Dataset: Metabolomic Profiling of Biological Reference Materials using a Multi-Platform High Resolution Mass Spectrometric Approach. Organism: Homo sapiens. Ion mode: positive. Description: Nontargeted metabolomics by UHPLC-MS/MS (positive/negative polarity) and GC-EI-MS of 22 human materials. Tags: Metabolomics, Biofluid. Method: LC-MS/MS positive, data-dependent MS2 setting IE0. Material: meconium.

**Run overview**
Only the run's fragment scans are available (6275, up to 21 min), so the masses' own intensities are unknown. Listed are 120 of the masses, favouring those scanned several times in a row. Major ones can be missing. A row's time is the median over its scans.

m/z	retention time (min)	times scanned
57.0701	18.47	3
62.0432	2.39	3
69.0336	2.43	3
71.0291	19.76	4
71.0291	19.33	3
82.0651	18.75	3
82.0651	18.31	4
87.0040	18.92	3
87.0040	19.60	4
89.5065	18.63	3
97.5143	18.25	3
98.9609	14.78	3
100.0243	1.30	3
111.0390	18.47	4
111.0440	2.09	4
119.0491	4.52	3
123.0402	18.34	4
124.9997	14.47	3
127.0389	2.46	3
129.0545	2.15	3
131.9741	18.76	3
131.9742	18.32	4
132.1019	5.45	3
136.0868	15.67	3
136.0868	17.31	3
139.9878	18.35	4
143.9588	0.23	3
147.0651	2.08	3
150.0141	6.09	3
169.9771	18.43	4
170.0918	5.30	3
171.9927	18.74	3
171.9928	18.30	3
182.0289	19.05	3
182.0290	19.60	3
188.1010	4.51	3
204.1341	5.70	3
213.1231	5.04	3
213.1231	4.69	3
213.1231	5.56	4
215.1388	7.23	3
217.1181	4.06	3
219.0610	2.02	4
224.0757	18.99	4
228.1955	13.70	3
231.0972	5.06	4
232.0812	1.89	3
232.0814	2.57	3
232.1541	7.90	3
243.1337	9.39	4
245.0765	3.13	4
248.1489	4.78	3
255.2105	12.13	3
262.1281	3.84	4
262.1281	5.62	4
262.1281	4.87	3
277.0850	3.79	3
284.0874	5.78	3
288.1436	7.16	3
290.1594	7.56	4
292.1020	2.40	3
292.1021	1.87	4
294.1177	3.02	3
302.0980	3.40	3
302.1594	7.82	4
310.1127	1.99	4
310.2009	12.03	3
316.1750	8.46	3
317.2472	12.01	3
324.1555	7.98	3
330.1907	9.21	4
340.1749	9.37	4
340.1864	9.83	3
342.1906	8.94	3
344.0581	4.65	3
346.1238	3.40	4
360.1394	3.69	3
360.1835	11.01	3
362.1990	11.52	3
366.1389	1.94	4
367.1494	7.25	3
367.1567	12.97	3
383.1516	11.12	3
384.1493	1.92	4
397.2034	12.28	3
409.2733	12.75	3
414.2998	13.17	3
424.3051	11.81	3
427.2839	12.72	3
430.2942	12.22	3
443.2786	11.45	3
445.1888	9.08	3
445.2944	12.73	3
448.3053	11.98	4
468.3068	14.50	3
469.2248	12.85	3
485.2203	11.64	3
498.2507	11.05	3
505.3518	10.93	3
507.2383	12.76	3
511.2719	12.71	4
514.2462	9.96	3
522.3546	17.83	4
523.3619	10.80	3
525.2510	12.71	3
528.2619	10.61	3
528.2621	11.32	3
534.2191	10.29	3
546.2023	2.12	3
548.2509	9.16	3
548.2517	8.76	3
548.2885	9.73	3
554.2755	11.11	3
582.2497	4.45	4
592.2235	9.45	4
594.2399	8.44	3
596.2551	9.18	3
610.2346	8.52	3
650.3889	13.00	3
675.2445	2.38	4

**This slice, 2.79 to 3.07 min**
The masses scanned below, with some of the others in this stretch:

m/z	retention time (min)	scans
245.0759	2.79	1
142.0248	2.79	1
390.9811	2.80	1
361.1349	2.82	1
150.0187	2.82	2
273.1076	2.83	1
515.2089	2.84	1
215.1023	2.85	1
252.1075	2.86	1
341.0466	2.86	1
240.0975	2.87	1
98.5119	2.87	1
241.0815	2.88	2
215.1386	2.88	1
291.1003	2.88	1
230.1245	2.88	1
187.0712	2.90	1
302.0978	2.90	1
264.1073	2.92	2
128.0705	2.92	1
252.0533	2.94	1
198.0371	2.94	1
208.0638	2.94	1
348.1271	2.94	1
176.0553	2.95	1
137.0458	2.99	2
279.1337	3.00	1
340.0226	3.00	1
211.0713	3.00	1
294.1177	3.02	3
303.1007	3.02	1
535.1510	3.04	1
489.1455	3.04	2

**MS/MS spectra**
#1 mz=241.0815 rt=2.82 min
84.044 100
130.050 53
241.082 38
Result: Composition C10H13N2O5+; not identified further. Likely class: Carboxylic acids and derivatives.
Peak assignments: m/z 241.082 C10H13N2O5+ (precursor); m/z 130.050 C5H8NO3+; m/z 84.044 C4H6NO+

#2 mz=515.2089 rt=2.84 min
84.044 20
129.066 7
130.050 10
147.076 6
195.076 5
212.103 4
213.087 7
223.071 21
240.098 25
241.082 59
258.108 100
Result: Best ion formula, uncertain: C20H31N6O10+.
Peak assignments: m/z 258.108 C10H16N3O5+; m/z 241.082 C10H13N2O5+; m/z 240.098 C10H14N3O4+; m/z 223.071 C10H11N2O4+; m/z 213.087 C9H13N2O4+; m/z 212.103 C9H14N3O3+; m/z 195.076 C9H11N2O3+; m/z 147.076 C5H11N2O3+; m/z 130.050 C5H8NO3+; m/z 129.066 C5H9N2O2+; m/z 84.044 C4H6NO+

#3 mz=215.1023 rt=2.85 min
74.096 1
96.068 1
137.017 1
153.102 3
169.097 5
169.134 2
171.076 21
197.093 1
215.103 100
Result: Likely formula C9H14N2O4 ([M+H]+, ion C9H15N2O4+).
Chance of each structure for C9H14N2O4 [M+H]+: CC(O)C(O)(Cc1cncn1C)C(=O)O (in silico): 12%; something else: 88%
Peak assignments: m/z 215.103 C9H15N2O4+ (precursor); m/z 197.093 C9H13N2O3+; m/z 171.076 C7H11N2O3+; m/z 169.097 C8H13N2O2+; m/z 153.102 C8H13N2O+; m/z 74.096 C4H12N+

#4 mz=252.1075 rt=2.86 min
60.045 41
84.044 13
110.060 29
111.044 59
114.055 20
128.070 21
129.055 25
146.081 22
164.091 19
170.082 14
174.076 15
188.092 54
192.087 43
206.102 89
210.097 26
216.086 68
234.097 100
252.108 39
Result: Likely formula C9H17NO7 ([M+H]+, ion C9H18NO7+).
Peak assignments: m/z 252.108 C9H18NO7+ (precursor); m/z 234.097 C9H16NO6+; m/z 216.086 C9H14NO5+; m/z 210.097 C7H16NO6+; m/z 206.102 C8H16NO5+; m/z 192.087 C7H14NO5+; m/z 188.092 C8H14NO4+; m/z 174.076 C7H12NO4+; m/z 170.082 C8H12NO3+; m/z 164.091 C6H14NO4+; m/z 146.081 C6H12NO3+; m/z 129.055 C6H9O3+; m/z 128.070 C6H10NO2+; m/z 114.055 C5H8NO2+; m/z 111.044 C6H7O2+; m/z 110.060 C6H8NO+; m/z 84.044 C4H6NO+; m/z 60.045 C2H6NO+

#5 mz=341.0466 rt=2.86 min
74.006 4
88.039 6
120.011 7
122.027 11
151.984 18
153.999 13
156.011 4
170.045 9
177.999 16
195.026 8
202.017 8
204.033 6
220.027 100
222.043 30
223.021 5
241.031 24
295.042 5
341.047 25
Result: Likely formula C10H16N2O7S2 ([M+H]+, ion C10H17N2O7S2+). Likely class: Carboxylic acids and derivatives.
Chance of each structure for C10H16N2O7S2 [M+H]+: NC(CSSCC(NC(=O)CCC(=O)O)C(=O)O)C(=O)O (in silico): 20%; something else: 80%
Peak assignments: m/z 341.047 C10H17N2O7S2+ (precursor); m/z 295.042 C9H15N2O5S2+; m/z 241.031 C6H13N2O4S2+; m/z 223.021 C6H11N2O3S2+; m/z 222.043 C7H12NO5S+; m/z 220.027 C7H10NO5S+; m/z 204.033 C7H10NO4S+; m/z 202.017 C7H8NO4S+; m/z 195.026 C5H11N2O2S2+; m/z 170.045 C7H8NO4+; m/z 151.984 C3H6NO2S2+; m/z 122.027 C3H8NO2S+; m/z 120.011 C3H6NO2S+; m/z 88.039 C3H6NO2+

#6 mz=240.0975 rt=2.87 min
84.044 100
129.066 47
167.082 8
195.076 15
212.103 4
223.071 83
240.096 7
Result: Composition C10H14N3O4+; not identified further. Likely class: Carboxylic acids and derivatives.
Peak assignments: m/z 240.096 C10H14N3O4+ (precursor); m/z 223.071 C10H11N2O4+; m/z 195.076 C9H11N2O3+; m/z 167.082 C8H11N2O2+; m/z 129.066 C5H9N2O2+; m/z 84.044 C4H6NO+

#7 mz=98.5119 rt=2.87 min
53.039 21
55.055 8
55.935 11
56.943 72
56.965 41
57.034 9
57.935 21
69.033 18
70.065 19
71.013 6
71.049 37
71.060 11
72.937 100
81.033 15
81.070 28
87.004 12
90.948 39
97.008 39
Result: Unassigned.

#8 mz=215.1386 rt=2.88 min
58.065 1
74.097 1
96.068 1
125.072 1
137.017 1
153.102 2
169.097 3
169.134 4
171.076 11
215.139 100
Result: Likely formula C10H18N2O3 ([M+H]+, ion C10H19N2O3+).
Peak assignments: m/z 215.139 C10H19N2O3+ (precursor); m/z 171.076 C7H11N2O3+; m/z 169.134 C9H17N2O+; m/z 169.097 C8H13N2O2+; m/z 153.102 C8H13N2O+; m/z 125.072 C6H9N2O+; m/z 74.097 C4H12N+; m/z 58.065 C3H8N+

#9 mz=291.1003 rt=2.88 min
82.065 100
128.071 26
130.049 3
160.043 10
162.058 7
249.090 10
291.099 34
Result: Likely formula C11H18N2O5S ([M+H]+, ion C11H19N2O5S+). Likely class: Carboxylic acids and derivatives.
Chance of each structure for C11H18N2O5S [M+H]+: CC(=O)NC(CSC1CCNC(C(=O)O)C1)C(=O)O (in silico): 15%; something else: 85%
Peak assignments: m/z 291.099 C11H19N2O5S+ (precursor); m/z 249.090 C9H17N2O4S+; m/z 162.058 C6H12NO2S+; m/z 160.043 C6H10NO2S+; m/z 128.071 C6H10NO2+; m/z 82.065 C5H8N+

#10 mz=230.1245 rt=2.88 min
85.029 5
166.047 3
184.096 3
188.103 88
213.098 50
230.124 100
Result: Composition C8H16N5O3+; not identified further.
Peak assignments: m/z 230.124 C8H16N5O3+ (precursor); m/z 213.098 C8H13N4O3+; m/z 188.103 C7H14N3O3+; m/z 85.029 C4H5O2+

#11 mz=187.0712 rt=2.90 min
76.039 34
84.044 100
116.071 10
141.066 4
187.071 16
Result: Composition C7H11N2O4+; not identified further. Likely class: Carboxylic acids and derivatives.
Chance of each structure: NC(CCC(=O)O)C(=O)NCC(=O)O as [M+H-H2O]+: 28%; Pyroglutamylglycine, O=C(O)CNC(=O)C1CCC(O)=N1 as [M+H]+: 19%; something else: 53%
Peak assignments: m/z 187.071 C7H11N2O4+ (precursor); m/z 116.071 C5H10NO2+; m/z 84.044 C4H6NO+; m/z 76.039 C2H6NO2+

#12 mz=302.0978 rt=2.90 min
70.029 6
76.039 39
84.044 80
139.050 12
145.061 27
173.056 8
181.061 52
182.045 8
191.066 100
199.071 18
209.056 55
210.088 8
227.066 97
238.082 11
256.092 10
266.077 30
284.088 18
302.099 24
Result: Likely formula C11H15N3O7 ([M+H]+, ion C11H16N3O7+).
Chance of each structure: Glutamyl-aspartyl-glycine, NC(CCC(=O)O)C(=O)NC(CC(=O)O)C(=O)NCC(=O)O as [M+H-H2O]+: 13%; O=C(O)CNC(=O)C(CC(=O)O)NC(=O)C1CCC(=O)N1 as [M+H]+ (in silico): 6%; something else: 81%
Peak assignments: m/z 302.099 C11H16N3O7+ (precursor); m/z 284.088 C11H14N3O6+; m/z 266.077 C11H12N3O5+; m/z 256.092 C10H14N3O5+; m/z 238.082 C10H12N3O4+; m/z 227.066 C9H11N2O5+; m/z 210.088 C9H12N3O3+; m/z 209.056 C9H9N2O4+; m/z 199.071 C8H11N2O4+; m/z 191.066 C6H11N2O5+; m/z 182.045 C8H8NO4+; m/z 181.061 C8H9N2O3+; m/z 173.056 C6H9N2O4+; m/z 145.061 C5H9N2O3+; m/z 139.050 C6H7N2O2+; m/z 84.044 C4H6NO+; m/z 76.039 C2H6NO2+; m/z 70.029 C3H4NO+

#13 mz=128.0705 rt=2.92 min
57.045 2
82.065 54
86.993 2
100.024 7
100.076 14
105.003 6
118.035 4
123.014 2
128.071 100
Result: Composition C6H10NO2+; not identified further. Likely class: Carboxylic acids and derivatives.
Peak assignments: m/z 128.071 C6H10NO2+ (precursor); m/z 100.076 C5H10NO+; m/z 82.065 C5H8N+

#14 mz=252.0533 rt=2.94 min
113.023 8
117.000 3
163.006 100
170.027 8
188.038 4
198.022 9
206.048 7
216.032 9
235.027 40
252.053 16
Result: Composition C8H14NO6S+; not identified further. Likely class: Carboxylic acids and derivatives.
Peak assignments: m/z 252.053 C8H14NO6S+ (precursor); m/z 235.027 C8H11O6S+; m/z 216.032 C8H10NO4S+; m/z 206.048 C7H12NO4S+; m/z 198.022 C8H8NO3S+; m/z 188.038 C7H10NO3S+; m/z 170.027 C7H8NO2S+; m/z 163.006 C5H7O4S+; m/z 113.023 C5H5O3+

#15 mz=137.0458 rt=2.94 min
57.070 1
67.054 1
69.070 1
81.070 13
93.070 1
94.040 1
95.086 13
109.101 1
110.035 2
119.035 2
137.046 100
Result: Likely formula C5H4N4O ([M+H]+, ion C5H5N4O+).

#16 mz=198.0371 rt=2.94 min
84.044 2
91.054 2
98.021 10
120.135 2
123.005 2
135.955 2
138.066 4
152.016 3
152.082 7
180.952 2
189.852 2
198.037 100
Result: Composition C6H9NNaO5+; not identified further. Another ion of the same compound would help confirm this.

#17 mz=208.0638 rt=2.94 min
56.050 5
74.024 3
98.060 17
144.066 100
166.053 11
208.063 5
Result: [M+H]+ of C7H13NO4S; best candidate, uncertain: N-Acetylmethionine sulfoxide, CC(=O)NC(CCS(C)=O)C(=O)O. Likely class: Carboxylic acids and derivatives.
Chance of each structure for C7H13NO4S [M+H]+: N-Acetylmethionine sulfoxide, CC(=O)NC(CCS(C)=O)C(=O)O: 64%; something else: 36%
Peak assignments: m/z 208.063 C7H14NO4S+ (precursor); m/z 166.053 C5H12NO3S+; m/z 144.066 C6H10NO3+; m/z 98.060 C5H8NO+; m/z 56.050 C3H6N+

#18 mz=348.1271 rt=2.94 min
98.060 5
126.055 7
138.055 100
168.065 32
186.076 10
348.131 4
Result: Ranked ion formulas (unconfirmed): C14H22NO9+, score 0.24. Small ions: 168.065 C8H10NO3+, 138.055 C7H8NO2+, 126.055 C6H8NO2+.

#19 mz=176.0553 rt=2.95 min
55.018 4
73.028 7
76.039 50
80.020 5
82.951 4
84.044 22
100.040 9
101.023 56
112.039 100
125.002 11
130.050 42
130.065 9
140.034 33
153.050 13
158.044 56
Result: Composition C6H10NO5+; not identified further. Likely class: Carboxylic acids and derivatives.
Peak assignments: m/z 158.044 C6H8NO4+; m/z 140.034 C6H6NO3+; m/z 130.050 C5H8NO3+; m/z 112.039 C5H6NO2+; m/z 101.023 C4H5O3+; m/z 100.040 C4H6NO2+; m/z 84.044 C4H6NO+; m/z 76.039 C2H6NO2+; m/z 73.028 C3H5O2+; m/z 55.018 C3H3O+

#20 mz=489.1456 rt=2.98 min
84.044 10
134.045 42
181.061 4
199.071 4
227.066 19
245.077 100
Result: [2M+H]+ of C9H12N2O6; a weak lead is PyroGlu-Asp, O=C(O)CC(NC(=O)C1CCC(=O)N1)C(=O)O or something close to it. Another ion of the same compound would help confirm this.
Peak assignments: m/z 245.077 C9H13N2O6+; m/z 227.066 C9H11N2O5+; m/z 199.071 C8H11N2O4+; m/z 134.045 C4H8NO4+; m/z 84.044 C4H6NO+

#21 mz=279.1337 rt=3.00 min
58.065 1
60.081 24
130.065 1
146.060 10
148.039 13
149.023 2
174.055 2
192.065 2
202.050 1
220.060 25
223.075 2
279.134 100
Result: Best ion formula, uncertain: C14H19N2O4+.
Peak assignments: m/z 279.134 C14H19N2O4+ (precursor); m/z 220.060 C11H10NO4+; m/z 202.050 C11H8NO3+; m/z 192.065 C10H10NO3+; m/z 174.055 C10H8NO2+; m/z 149.023 C8H5O3+; m/z 148.039 C8H6NO2+; m/z 146.060 C9H8NO+; m/z 130.065 C9H8N+; m/z 60.081 C3H10N+; m/z 58.065 C3H8N+

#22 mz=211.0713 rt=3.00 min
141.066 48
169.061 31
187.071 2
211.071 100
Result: Composition C9H11N2O4+; not identified further.
Peak assignments: m/z 211.071 C9H11N2O4+ (precursor); m/z 169.061 C7H9N2O3+; m/z 141.066 C6H9N2O2+

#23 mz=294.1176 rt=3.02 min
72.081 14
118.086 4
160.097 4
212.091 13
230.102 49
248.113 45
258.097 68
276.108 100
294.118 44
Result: Likely formula C11H19NO8 ([M+H]+, ion C11H20NO8+). Likely class: Carboxylic acids and derivatives.
Chance of each structure for C11H19NO8 [M+H]+: CC(C)C(NC(=O)C1OC(O)C(O)C(O)C1O)C(=O)O (in silico): 22%; something else: 78%
Peak assignments: m/z 294.118 C11H20NO8+ (precursor); m/z 276.108 C11H18NO7+; m/z 258.097 C11H16NO6+; m/z 248.113 C10H18NO6+; m/z 230.102 C10H16NO5+; m/z 212.091 C10H14NO4+; m/z 160.097 C7H14NO3+; m/z 72.081 C4H10N+

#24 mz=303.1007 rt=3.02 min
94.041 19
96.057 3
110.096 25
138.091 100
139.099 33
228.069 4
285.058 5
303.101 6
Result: Best ion formula, uncertain: C11H16N3O7+. What was isolated is the M+1 isotope of that ion.

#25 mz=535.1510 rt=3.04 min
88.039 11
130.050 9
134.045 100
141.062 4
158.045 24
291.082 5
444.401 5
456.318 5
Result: Ranked ion formulas (unconfirmed): C19H27N4O14+, score 0.36. Small ions: 158.045 C6H8NO4+, 130.050 C5H8NO3+, 88.039 C3H6NO2+.

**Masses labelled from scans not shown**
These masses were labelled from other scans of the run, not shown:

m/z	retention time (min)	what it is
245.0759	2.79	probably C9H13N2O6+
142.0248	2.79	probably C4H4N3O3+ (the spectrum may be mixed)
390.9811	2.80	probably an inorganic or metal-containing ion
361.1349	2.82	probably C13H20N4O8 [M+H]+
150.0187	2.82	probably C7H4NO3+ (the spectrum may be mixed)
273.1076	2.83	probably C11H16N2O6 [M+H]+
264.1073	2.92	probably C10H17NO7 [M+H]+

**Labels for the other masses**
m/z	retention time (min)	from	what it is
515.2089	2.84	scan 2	tentatively C20H31N6O10+
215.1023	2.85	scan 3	probably C9H14N2O4 [M+H]+
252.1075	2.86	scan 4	probably C9H17NO7 [M+H]+
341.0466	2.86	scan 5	probably C10H16N2O7S2 [M+H]+
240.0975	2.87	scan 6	C10H14N3O4+
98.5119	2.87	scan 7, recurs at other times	unassigned (perhaps background, or a peak's tail)
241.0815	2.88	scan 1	C10H13N2O5+
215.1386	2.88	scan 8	probably C10H18N2O3 [M+H]+
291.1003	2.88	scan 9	probably C11H18N2O5S [M+H]+
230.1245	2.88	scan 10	C8H16N5O3+
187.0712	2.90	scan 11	C7H11N2O4+
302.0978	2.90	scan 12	probably C11H15N3O7 [M+H]+
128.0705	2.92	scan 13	C6H10NO2+
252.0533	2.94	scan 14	C8H14NO6S+
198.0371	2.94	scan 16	probably C6H9NNaO5+
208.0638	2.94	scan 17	tentatively N-Acetylmethionine sulfoxide, C7H13NO4S [M+H]+
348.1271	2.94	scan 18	unassigned
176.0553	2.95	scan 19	C6H10NO5+
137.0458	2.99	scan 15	probably C5H4N4O [M+H]+
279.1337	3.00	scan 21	tentatively C14H19N2O4+
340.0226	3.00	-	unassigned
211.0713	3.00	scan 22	C9H11N2O4+
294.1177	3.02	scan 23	probably C11H19NO8 [M+H]+
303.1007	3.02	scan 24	perhaps an isotope peak of C11H16N3O7+
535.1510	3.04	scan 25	unassigned
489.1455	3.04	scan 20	tentatively PyroGlu-Asp or an isomer, C9H12N2O6 [2M+H]+